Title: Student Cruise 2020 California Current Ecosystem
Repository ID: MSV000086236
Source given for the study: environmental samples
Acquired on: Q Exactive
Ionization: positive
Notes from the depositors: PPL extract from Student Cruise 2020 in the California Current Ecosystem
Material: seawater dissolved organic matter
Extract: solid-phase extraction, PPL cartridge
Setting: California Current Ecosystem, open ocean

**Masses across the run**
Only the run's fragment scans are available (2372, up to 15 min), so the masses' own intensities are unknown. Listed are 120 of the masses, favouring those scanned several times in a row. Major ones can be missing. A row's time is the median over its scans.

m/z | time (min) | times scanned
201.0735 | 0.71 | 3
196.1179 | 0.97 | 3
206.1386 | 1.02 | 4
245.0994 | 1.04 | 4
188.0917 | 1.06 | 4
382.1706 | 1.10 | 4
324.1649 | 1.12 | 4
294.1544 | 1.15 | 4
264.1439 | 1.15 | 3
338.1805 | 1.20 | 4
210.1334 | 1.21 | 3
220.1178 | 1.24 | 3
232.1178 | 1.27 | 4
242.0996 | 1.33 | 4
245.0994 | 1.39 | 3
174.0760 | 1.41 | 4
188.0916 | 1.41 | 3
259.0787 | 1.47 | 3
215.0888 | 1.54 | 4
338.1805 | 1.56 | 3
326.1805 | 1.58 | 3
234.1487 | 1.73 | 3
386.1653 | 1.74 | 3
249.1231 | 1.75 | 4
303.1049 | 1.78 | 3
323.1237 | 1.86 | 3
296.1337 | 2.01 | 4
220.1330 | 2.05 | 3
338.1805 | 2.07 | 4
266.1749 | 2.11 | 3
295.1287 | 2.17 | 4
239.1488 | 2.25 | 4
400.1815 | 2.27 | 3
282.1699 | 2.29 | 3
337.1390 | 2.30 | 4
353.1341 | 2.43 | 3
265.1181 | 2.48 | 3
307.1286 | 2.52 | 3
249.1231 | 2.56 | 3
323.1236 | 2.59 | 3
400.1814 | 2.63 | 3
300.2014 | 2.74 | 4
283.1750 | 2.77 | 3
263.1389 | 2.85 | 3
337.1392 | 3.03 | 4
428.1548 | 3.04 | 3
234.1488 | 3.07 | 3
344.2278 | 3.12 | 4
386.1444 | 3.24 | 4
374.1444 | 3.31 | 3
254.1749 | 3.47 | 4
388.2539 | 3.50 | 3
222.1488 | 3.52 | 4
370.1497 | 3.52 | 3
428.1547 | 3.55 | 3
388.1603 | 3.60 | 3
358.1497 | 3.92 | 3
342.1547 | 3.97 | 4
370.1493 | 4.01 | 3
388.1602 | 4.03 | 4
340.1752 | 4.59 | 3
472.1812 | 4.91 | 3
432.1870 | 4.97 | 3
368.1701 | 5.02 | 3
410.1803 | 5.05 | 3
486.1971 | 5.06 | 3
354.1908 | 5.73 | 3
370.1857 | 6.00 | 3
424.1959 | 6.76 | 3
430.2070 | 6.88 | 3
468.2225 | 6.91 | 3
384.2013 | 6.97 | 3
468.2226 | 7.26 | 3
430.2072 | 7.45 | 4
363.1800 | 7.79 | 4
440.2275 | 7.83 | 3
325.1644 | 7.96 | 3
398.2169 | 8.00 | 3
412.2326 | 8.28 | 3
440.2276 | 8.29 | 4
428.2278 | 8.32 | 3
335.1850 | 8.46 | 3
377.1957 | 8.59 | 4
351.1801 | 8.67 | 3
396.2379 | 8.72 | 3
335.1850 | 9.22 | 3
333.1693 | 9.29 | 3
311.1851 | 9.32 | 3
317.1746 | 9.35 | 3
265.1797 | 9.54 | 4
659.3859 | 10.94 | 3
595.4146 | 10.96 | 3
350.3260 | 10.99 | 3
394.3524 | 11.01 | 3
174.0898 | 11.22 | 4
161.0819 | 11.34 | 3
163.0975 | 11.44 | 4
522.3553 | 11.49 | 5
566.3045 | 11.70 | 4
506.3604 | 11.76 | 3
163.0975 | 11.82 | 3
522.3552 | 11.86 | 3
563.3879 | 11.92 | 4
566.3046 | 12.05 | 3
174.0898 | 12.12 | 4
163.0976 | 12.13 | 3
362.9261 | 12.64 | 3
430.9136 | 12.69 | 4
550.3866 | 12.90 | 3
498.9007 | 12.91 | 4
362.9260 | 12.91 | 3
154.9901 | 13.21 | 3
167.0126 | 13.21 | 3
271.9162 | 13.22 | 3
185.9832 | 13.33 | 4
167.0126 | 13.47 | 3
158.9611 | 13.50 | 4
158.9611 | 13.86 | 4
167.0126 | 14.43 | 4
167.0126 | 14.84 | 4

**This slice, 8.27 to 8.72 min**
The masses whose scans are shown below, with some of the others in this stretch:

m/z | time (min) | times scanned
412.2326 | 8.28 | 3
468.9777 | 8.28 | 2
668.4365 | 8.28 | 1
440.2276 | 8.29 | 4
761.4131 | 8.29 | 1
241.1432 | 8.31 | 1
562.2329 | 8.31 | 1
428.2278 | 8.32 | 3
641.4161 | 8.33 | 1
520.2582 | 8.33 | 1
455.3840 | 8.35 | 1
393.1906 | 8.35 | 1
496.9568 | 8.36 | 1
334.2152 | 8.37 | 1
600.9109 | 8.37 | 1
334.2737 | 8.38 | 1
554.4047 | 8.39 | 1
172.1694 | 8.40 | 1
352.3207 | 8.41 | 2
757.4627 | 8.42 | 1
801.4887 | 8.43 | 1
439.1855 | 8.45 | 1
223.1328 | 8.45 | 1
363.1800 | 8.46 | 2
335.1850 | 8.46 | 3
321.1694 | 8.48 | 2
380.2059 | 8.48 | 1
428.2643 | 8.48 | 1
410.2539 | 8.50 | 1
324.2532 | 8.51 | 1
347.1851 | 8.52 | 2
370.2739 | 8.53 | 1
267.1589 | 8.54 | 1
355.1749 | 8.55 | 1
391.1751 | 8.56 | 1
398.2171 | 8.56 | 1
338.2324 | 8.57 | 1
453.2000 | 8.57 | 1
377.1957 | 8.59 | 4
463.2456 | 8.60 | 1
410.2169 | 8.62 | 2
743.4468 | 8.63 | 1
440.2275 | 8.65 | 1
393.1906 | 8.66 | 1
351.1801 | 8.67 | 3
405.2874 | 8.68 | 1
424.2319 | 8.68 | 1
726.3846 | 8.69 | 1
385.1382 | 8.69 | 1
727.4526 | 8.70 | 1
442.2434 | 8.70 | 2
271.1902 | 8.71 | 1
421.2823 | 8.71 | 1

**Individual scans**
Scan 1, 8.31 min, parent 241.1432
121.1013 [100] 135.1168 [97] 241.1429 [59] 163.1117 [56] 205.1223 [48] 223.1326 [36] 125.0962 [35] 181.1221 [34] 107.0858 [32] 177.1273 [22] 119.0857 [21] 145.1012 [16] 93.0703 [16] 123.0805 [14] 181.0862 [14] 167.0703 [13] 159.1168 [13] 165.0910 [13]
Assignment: C13H21O4+; most likely C13H20O4 as [M+H]+. No structure assigned.
Assigned peaks: m/z 93.0703 C7H9+ | m/z 107.0858 C8H11+ | m/z 119.0857 C9H11+ | m/z 121.1013 C9H13+ | m/z 123.0805 C8H11O+ | m/z 125.0962 C8H13O+ | m/z 135.1168 C10H15+ | m/z 145.1012 C11H13+ | m/z 159.1168 C12H15+ | m/z 163.1117 C11H15O+ (C2H6O3 lost) | m/z 165.0910 C10H13O2+ (C3H8O2 lost) | m/z 167.0703 C9H11O3+ (C4H10O lost) | m/z 177.1273 C12H17O+ (CH2O2 + H2O lost) | m/z 181.0862 C10H13O3+ (C3H8O lost) | m/z 181.1221 C11H17O2+ (C2H4O2 lost) | m/z 205.1223 C13H17O2+ (2 H2O lost) | m/z 223.1326 C13H19O3+ (H2O lost) | m/z 241.1429 precursor

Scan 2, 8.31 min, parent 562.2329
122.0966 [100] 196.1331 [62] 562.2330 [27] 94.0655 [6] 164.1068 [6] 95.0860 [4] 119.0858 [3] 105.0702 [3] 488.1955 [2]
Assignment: Small ions: 122.0966 C8H12N+, 94.0655 C6H8N+.

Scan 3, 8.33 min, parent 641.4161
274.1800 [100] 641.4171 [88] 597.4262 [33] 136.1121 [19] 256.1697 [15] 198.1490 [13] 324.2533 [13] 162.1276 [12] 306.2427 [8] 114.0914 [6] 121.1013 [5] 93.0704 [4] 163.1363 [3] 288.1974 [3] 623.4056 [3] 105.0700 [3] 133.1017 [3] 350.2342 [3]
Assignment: Best ion formula, uncertain: C37H57N2O7+.
Assigned peaks: m/z 114.0914 C6H12NO+ | m/z 121.1013 C9H13+ | m/z 136.1121 C9H14N+ | m/z 162.1276 C11H16N+ | m/z 198.1490 C11H20NO2+ | m/z 256.1697 C17H22NO+ | m/z 274.1800 C17H24NO2+ | m/z 306.2427 C19H32NO2+ | m/z 324.2533 C19H34NO3+ | m/z 597.4262 C36H57N2O5+ (CO2 lost) | m/z 641.4171 precursor

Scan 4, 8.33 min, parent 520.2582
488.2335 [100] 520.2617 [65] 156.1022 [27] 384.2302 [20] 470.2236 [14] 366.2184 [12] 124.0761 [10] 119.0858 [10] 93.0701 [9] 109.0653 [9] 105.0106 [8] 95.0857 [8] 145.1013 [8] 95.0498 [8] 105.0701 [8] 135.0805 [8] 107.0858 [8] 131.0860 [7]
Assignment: Losses from the precursor: CH4O to 488.2335. Small ions: 156.1022 C8H14NO2+, 145.1013 C11H13+, 135.0805 C9H11O+, 131.0860 C10H11+, 124.0761 C7H10NO+, 119.0858 C9H11+, 109.0653 C7H9O+, 107.0858 C8H11+, 105.0701 C8H9+, 95.0857 C7H11+, 95.0498 C6H7O+, 93.0701 C7H9+. Candidate ion formulas, none certain: C33H34N3O3+ 0.34.

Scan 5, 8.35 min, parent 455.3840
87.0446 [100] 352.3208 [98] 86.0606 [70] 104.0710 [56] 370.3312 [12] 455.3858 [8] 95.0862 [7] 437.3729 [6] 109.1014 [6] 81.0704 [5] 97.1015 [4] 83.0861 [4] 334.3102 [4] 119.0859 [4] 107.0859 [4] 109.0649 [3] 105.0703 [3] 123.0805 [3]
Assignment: Best ion formula, uncertain: C26H51N2O4+.
Assigned peaks: m/z 81.0704 C6H9+ | m/z 86.0606 C4H8NO+ | m/z 87.0446 C4H7O2+ | m/z 95.0862 C7H11+ | m/z 97.1015 C7H13+ | m/z 104.0710 C4H10NO2+ | m/z 109.1014 C8H13+ | m/z 352.3208 C22H42NO2+ | m/z 455.3858 precursor

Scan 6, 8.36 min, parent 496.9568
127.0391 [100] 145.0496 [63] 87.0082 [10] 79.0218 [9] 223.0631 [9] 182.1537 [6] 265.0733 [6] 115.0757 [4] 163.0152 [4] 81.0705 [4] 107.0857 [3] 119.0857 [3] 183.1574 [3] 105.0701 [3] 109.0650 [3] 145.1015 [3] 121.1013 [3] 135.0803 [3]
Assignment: Small ions: 127.0391 C6H7O3+, 87.0082 C3H3O3+.

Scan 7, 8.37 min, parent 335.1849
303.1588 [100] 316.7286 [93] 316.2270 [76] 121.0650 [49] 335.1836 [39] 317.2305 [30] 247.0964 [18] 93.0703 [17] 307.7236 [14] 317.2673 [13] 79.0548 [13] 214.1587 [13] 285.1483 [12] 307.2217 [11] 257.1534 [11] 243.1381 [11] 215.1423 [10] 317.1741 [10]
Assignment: Composition C19H27O5+; not identified further.

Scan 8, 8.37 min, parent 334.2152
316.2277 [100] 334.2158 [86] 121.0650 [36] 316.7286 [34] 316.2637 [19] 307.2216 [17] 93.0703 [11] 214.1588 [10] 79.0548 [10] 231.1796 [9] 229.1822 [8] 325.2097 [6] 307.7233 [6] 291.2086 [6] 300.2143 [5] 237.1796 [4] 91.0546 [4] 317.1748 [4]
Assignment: Small ions: 121.0650 C8H9O+, 93.0703 C7H9+, 79.0548 C6H7+.

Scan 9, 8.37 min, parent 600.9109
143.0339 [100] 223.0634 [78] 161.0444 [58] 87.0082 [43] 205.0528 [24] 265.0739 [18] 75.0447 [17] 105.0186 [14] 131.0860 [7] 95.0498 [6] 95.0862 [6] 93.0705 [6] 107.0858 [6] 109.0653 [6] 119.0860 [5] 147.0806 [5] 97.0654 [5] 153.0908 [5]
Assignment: Small ions: 131.0860 C10H11+, 119.0860 C9H11+, 109.0653 C7H9O+, 107.0858 C8H11+, 105.0186 C3H5O4+, 97.0654 C6H9O+, 95.0862 C7H11+, 95.0498 C6H7O+, 93.0705 C7H9+, 87.0082 C3H3O3+, 75.0447 C3H7O2+.

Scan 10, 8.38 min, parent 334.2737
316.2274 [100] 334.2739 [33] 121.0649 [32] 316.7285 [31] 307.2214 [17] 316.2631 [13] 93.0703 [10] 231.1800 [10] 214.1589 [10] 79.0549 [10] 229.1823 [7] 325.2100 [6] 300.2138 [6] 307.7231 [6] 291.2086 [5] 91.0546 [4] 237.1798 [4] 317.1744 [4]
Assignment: Composition C21H36NO2+; not identified further.

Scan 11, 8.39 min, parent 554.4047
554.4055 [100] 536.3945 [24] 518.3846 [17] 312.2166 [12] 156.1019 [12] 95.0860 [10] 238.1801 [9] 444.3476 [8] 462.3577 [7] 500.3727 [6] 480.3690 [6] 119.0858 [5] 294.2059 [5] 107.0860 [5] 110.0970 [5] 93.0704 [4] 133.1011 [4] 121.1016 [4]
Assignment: C31H56NO7+; most likely C31H55NO7 as [M+H]+. No structure assigned.
Assigned peaks: m/z 93.0704 C7H9+ | m/z 95.0860 C7H11+ | m/z 107.0860 C8H11+ | m/z 110.0970 C7H12N+ | m/z 119.0858 C9H11+ | m/z 121.1016 C9H13+ | m/z 133.1011 C10H13+ | m/z 156.1019 C8H14NO2+ | m/z 238.1801 C14H24NO2+ | m/z 444.3476 C28H46NO3+ | m/z 462.3577 C28H48NO4+ (C3H8O3 lost) | m/z 480.3690 C28H50NO5+ (C3H6O2 lost) | m/z 518.3846 C31H52NO5+ (2 H2O lost) | m/z 536.3945 C31H54NO6+ (H2O lost) | m/z 554.4055 precursor

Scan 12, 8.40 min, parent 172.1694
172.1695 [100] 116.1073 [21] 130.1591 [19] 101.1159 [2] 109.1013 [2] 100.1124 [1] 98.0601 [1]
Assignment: C10H22NO+; most likely C10H21NO as [M+H]+. No structure assigned.
Chance of each structure for C10H21NO [M+H]+: 0.17 N,N-Dibutylacetamide, CCCCN(CCCC)C(C)=O | 0.83 none of these
Assigned peaks: m/z 100.1124 C6H14N+ (C4H8O lost) | m/z 109.1013 C8H13+ | m/z 116.1073 C6H14NO+ (C4H8 lost) | m/z 130.1591 C8H20N+ (C2H2O lost) | m/z 172.1695 precursor

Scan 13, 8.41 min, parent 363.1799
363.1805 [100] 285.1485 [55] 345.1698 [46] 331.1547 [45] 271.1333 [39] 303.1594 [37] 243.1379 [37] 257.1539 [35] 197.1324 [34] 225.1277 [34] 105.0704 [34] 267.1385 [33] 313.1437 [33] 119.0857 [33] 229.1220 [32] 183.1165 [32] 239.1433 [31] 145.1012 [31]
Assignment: Composition C20H27O6+; not identified further.
Assigned peaks: m/z 105.0704 C8H9+ | m/z 119.0857 C9H11+ | m/z 145.1012 C11H13+ | m/z 183.1165 C14H15+ | m/z 197.1324 C15H17+ | m/z 225.1277 C16H17O+ | m/z 239.1433 C17H19O+ | m/z 243.1379 C16H19O2+ | m/z 257.1539 C17H21O2+ | m/z 267.1385 C18H19O2+ | m/z 271.1333 C17H19O3+ (C3H8O3 lost) | m/z 285.1485 C18H21O3+ (C2H6O3 lost) | m/z 303.1594 C18H23O4+ (C2H4O2 lost) | m/z 313.1437 C19H21O4+ | m/z 331.1547 C19H23O5+ (CH4O lost) | m/z 345.1698 C20H25O5+ (H2O lost) | m/z 363.1805 precursor

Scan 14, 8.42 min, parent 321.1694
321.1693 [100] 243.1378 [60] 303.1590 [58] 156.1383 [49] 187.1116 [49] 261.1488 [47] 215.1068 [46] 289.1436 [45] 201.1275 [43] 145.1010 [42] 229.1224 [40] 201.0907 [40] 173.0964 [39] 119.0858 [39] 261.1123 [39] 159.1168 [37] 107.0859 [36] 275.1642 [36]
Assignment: C18H25O5+; most likely C18H24O5 as [M+H]+. No structure assigned.
Assigned peaks: m/z 107.0859 C8H11+ | m/z 119.0858 C9H11+ | m/z 145.1010 C11H13+ | m/z 159.1168 C12H15+ | m/z 173.0964 C12H13O+ | m/z 187.1116 C13H15O+ | m/z 201.0907 C13H13O2+ | m/z 201.1275 C14H17O+ | m/z 215.1068 C14H15O2+ | m/z 229.1224 C15H17O2+ (C3H8O3 lost) | m/z 243.1378 C16H19O2+ (C2H6O3 lost) | m/z 261.1123 C15H17O4+ (C3H8O lost) | m/z 261.1488 C16H21O3+ (C2H4O2 lost) | m/z 275.1642 C17H23O3+ (CH2O2 lost) | m/z 289.1436 C17H21O4+ (CH4O lost) | m/z 303.1590 C18H23O4+ (H2O lost) | m/z 321.1693 precursor

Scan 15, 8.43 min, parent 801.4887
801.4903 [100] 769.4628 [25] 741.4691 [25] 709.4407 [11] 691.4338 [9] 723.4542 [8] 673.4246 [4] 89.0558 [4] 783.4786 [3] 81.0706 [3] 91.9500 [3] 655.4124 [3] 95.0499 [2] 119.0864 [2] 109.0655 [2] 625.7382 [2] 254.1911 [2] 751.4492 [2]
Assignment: Losses from the precursor: C2H4O2 to 741.4691. Small ions: 119.0864 C9H11+, 109.0655 C7H9O+, 95.0499 C6H7O+, 81.0706 C6H9+.

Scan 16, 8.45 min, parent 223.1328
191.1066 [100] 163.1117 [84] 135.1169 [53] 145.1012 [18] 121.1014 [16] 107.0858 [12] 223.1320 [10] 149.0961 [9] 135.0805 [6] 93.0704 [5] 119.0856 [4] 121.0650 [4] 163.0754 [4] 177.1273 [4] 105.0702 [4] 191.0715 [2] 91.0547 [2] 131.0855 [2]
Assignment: Composition C13H19O3+; not identified further.
Assigned peaks: m/z 93.0704 C7H9+ | m/z 107.0858 C8H11+ | m/z 119.0856 C9H11+ | m/z 121.0650 C8H9O+ | m/z 121.1014 C9H13+ | m/z 135.0805 C9H11O+ (C4H8O2 lost) | m/z 135.1169 C10H15+ (C3H4O3 lost) | m/z 145.1012 C11H13+ (C2H6O3 lost) | m/z 149.0961 C10H13O+ (C3H6O2 lost) | m/z 163.1117 C11H15O+ (C2H4O2 lost) | m/z 191.1066 C12H15O2+ (CH4O lost) | m/z 223.1320 precursor

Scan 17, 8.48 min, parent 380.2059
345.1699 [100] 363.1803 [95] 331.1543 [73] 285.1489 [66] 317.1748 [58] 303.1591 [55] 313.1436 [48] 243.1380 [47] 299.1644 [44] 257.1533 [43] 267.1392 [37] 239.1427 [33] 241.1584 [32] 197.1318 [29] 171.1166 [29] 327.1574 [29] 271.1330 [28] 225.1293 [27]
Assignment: Composition C20H30NO6+; not identified further.
Assigned peaks: m/z 171.1166 C13H15+ | m/z 243.1380 C16H19O2+ | m/z 267.1392 C18H19O2+ | m/z 271.1330 C17H19O3+ | m/z 285.1489 C18H21O3+ | m/z 299.1644 C19H23O3+ | m/z 303.1591 C18H23O4+ (C2H7NO2 lost) | m/z 313.1436 C19H21O4+ | m/z 317.1748 C19H25O4+ (CH5NO2 lost) | m/z 331.1543 C19H23O5+ | m/z 345.1699 C20H25O5+ (H2O + NH3 lost) | m/z 363.1803 C20H27O6+ (NH3 lost)

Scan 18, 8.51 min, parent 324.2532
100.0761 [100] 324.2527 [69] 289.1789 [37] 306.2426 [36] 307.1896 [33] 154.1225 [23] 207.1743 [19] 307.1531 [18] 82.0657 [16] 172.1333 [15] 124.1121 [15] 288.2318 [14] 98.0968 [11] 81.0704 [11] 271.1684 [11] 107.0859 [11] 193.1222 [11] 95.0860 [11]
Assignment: Composition C19H34NO3+; not identified further.
Assigned peaks: m/z 81.0704 C6H9+ | m/z 82.0657 C5H8N+ | m/z 95.0860 C7H11+ | m/z 98.0968 C6H12N+ | m/z 100.0761 C5H10NO+ | m/z 107.0859 C8H11+ | m/z 124.1121 C8H14N+ | m/z 154.1225 C9H16NO+ | m/z 172.1333 C9H18NO2+ | m/z 193.1222 C12H17O2+ | m/z 207.1743 C14H23O+ | m/z 306.2426 C19H32NO2+ (H2O lost) | m/z 324.2527 precursor

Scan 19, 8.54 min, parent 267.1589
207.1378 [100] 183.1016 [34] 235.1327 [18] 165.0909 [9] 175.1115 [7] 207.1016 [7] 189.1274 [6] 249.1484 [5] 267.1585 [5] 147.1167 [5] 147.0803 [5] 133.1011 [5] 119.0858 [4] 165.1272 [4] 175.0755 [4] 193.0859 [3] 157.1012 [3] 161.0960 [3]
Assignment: Composition C15H23O4+; not identified further.
Assigned peaks: m/z 119.0858 C9H11+ | m/z 133.1011 C10H13+ | m/z 147.0803 C10H11O+ | m/z 147.1167 C11H15+ | m/z 165.0909 C10H13O2+ | m/z 175.1115 C12H15O+ (C3H8O3 lost) | m/z 183.1016 C10H15O3+ (C5H8O lost) | m/z 189.1274 C13H17O+ (C2H6O3 lost) | m/z 207.1016 C12H15O3+ (C3H8O lost) | m/z 207.1378 C13H19O2+ (C2H4O2 lost) | m/z 235.1327 C14H19O3+ (CH4O lost) | m/z 249.1484 C15H21O3+ (H2O lost) | m/z 267.1585 precursor

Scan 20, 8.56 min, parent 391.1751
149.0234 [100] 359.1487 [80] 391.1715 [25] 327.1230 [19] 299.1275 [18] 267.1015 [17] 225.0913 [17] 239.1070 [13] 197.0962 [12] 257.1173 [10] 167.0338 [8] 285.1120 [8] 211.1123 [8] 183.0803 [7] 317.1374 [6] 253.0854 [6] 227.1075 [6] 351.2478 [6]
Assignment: C21H27O7+; most likely C21H26O7 as [M+H]+. No structure assigned.
Assigned peaks: m/z 149.0234 C8H5O3+ | m/z 167.0338 C8H7O4+ | m/z 183.0803 C13H11O+ | m/z 197.0962 C14H13O+ | m/z 211.1123 C15H15O+ | m/z 225.0913 C15H13O2+ | m/z 227.1075 C15H15O2+ | m/z 239.1070 C16H15O2+ | m/z 257.1173 C16H17O3+ | m/z 285.1120 C17H17O4+ | m/z 299.1275 C18H19O4+ (C3H8O3 lost) | m/z 327.1230 C19H19O5+ | m/z 359.1487 C20H23O6+ (CH4O lost)

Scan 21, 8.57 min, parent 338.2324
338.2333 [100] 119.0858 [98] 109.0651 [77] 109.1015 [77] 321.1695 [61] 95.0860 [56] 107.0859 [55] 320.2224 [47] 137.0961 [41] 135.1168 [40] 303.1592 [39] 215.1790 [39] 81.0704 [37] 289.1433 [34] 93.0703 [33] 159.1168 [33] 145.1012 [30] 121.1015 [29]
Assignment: Composition C19H32NO4+; not identified further.
Assigned peaks: m/z 81.0704 C6H9+ | m/z 93.0703 C7H9+ | m/z 95.0860 C7H11+ | m/z 107.0859 C8H11+ | m/z 109.0651 C7H9O+ | m/z 109.1015 C8H13+ | m/z 119.0858 C9H11+ | m/z 121.1015 C9H13+ | m/z 135.1168 C10H15+ | m/z 137.0961 C9H13O+ | m/z 145.1012 C11H13+ | m/z 159.1168 C12H15+ | m/z 320.2224 C19H30NO3+ (H2O lost) | m/z 338.2333 precursor

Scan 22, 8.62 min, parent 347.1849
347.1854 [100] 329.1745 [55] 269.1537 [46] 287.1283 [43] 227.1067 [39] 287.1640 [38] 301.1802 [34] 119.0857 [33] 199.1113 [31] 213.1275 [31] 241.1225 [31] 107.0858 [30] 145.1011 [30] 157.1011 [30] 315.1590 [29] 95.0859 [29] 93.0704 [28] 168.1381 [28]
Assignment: Composition C20H27O5+; not identified further.
Assigned peaks: m/z 93.0704 C7H9+ | m/z 95.0859 C7H11+ | m/z 107.0858 C8H11+ | m/z 119.0857 C9H11+ | m/z 145.1011 C11H13+ | m/z 157.1011 C12H13+ | m/z 213.1275 C15H17O+ | m/z 227.1067 C15H15O2+ | m/z 241.1225 C16H17O2+ | m/z 269.1537 C18H21O2+ (C2H6O3 lost) | m/z 287.1283 C17H19O4+ (C3H8O lost) | m/z 287.1640 C18H23O3+ (C2H4O2 lost) | m/z 301.1802 C19H25O3+ (CH2O2 lost) | m/z 315.1590 C19H23O4+ (CH4O lost) | m/z 329.1745 C20H25O4+ (H2O lost) | m/z 347.1854 precursor

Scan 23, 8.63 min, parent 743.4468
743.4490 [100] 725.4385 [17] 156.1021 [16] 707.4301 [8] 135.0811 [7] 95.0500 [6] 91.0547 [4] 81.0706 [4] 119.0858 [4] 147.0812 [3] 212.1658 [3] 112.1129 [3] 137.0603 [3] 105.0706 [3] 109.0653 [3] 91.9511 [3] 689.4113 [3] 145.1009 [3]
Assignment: Losses from the precursor: H2O to 725.4385, 2 H2O to 707.4301. Candidate ion formulas, none certain: C41H63N2O10+ 0.64. Top candidate: [M+H]+ of C41H62N2O10. If C41H63N2O10+: peaks explained: 725.4385 C41H61N2O9+, 707.4301 C41H59N2O8+, 212.1658 C12H22NO2+, 156.1021 C8H14NO2+, 147.0812 C10H11O+, 145.1009 C11H13+, 137.0603 C8H9O2+, 135.0811 C9H11O+, 119.0858 C9H11+, 112.1129 C7H14N+, 109.0653 C7H9O+, 105.0706 C8H9+, 95.0500 C6H7O+, 91.0547 C7H7+, 81.0706 C6H9+.

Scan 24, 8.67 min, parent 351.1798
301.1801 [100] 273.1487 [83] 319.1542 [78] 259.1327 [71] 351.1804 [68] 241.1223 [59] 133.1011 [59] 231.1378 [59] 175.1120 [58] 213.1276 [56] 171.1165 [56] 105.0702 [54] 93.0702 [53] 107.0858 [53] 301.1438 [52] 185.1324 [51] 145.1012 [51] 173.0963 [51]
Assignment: C19H27O6+; most likely C19H26O6 as [M+H]+. No structure assigned.
Assigned peaks: m/z 93.0702 C7H9+ | m/z 105.0702 C8H9+ | m/z 107.0858 C8H11+ | m/z 133.1011 C10H13+ | m/z 145.1012 C11H13+ | m/z 171.1165 C13H15+ | m/z 173.0963 C12H13O+ | m/z 175.1120 C12H15O+ | m/z 185.1324 C14H17+ | m/z 213.1276 C15H17O+ | m/z 231.1378 C15H19O2+ | m/z 241.1223 C16H17O2+ | m/z 259.1327 C16H19O3+ (C3H8O3 lost) | m/z 273.1487 C17H21O3+ (C2H6O3 lost) | m/z 301.1438 C18H21O4+ | m/z 319.1542 C18H23O5+ (CH4O lost) | m/z 351.1804 precursor

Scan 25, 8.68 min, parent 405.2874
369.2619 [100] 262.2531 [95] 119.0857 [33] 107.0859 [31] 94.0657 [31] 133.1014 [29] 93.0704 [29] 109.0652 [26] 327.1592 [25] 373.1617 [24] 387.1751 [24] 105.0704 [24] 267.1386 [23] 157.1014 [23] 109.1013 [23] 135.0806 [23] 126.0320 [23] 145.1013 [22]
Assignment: Small ions: 157.1014 C12H13+, 145.1013 C11H13+, 135.0806 C9H11O+, 133.1014 C10H13+, 119.0857 C9H11+, 109.1013 C8H13+, 109.0652 C7H9O+, 107.0859 C8H11+, 105.0704 C8H9+, 94.0657 C6H8N+, 93.0704 C7H9+.

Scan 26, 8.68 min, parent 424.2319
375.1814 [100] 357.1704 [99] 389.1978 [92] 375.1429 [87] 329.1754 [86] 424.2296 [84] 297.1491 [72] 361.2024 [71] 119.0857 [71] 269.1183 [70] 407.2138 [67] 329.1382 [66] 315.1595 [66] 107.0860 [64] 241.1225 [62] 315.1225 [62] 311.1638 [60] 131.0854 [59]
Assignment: C22H34NO7+; most likely C22H30O7 as [M+NH4]+. No structure assigned.
Assigned peaks: m/z 107.0860 C8H11+ | m/z 119.0857 C9H11+ | m/z 131.0854 C10H11+ | m/z 297.1491 C19H21O3+ | m/z 315.1595 C19H23O4+ | m/z 329.1382 C19H21O5+ | m/z 329.1754 C20H25O4+ | m/z 357.1704 C21H25O5+ | m/z 361.2024 C21H29O5+ (CH5NO2 lost) | m/z 375.1814 C21H27O6+ | m/z 389.1978 C22H29O6+ (H2O + NH3 lost) | m/z 424.2296 precursor

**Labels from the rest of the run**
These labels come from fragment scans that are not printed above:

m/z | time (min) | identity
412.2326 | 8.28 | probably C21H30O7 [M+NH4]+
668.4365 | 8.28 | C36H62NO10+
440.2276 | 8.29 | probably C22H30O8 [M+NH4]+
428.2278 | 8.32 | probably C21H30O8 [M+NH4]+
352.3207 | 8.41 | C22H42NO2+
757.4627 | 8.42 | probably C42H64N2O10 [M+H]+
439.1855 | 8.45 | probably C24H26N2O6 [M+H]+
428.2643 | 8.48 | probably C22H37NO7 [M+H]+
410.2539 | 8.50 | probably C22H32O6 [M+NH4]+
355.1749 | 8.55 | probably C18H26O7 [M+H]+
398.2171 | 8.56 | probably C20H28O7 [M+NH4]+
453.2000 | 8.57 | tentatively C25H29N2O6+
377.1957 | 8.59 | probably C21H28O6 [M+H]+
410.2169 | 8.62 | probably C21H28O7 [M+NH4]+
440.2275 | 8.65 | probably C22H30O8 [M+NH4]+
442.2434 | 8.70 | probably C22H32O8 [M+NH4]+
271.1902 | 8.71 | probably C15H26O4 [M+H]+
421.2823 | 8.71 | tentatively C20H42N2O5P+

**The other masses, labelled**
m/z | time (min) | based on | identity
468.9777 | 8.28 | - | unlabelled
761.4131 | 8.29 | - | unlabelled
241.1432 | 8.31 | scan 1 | probably C13H20O4 [M+H]+
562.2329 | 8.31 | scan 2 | unlabelled
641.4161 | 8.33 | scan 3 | tentatively C37H57N2O7+
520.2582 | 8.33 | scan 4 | unlabelled
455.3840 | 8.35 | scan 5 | tentatively C26H51N2O4+
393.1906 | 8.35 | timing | probably [M+H-H2O]+ of the molecule that gives 428.2278 (C21H30O8)
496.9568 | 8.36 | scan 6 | unlabelled
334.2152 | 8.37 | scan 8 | unlabelled
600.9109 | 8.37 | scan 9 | unlabelled
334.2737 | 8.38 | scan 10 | probably C21H36NO2+
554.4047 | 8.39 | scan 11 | probably C31H55NO7 [M+H]+
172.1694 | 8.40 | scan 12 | probably C10H21NO [M+H]+
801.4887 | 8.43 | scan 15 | unlabelled
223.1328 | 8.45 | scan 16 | C13H19O3+
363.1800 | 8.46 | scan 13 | C20H27O6+
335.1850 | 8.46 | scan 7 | probably C19H27O5+
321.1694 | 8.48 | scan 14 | probably C18H24O5 [M+H]+
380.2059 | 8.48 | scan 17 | C20H30NO6+
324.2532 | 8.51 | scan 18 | C19H34NO3+
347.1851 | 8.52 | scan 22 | C20H27O5+
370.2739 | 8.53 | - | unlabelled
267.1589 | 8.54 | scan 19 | C15H23O4+
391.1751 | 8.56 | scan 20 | probably C21H26O7 [M+H]+
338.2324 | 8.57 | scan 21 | C19H32NO4+
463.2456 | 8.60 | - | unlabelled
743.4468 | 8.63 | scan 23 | unlabelled
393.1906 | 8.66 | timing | probably [M+H]+ of the molecule that gives 410.2169 (C21H28O7)
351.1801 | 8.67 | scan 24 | probably C19H26O6 [M+H]+
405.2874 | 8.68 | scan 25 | unlabelled
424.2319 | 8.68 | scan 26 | probably C22H30O7 [M+NH4]+
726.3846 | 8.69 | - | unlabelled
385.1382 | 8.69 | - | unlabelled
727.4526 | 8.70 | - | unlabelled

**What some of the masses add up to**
- At 8.32 min, 2 masses probably come from one molecule, C21H30O8: 428.2278 [M+NH4]+ and 393.1906 [M+H-H2O]+.
- At 8.62 min, 2 masses probably come from one molecule, C21H28O7: 410.2169 [M+NH4]+ and 393.1906 [M+H]+.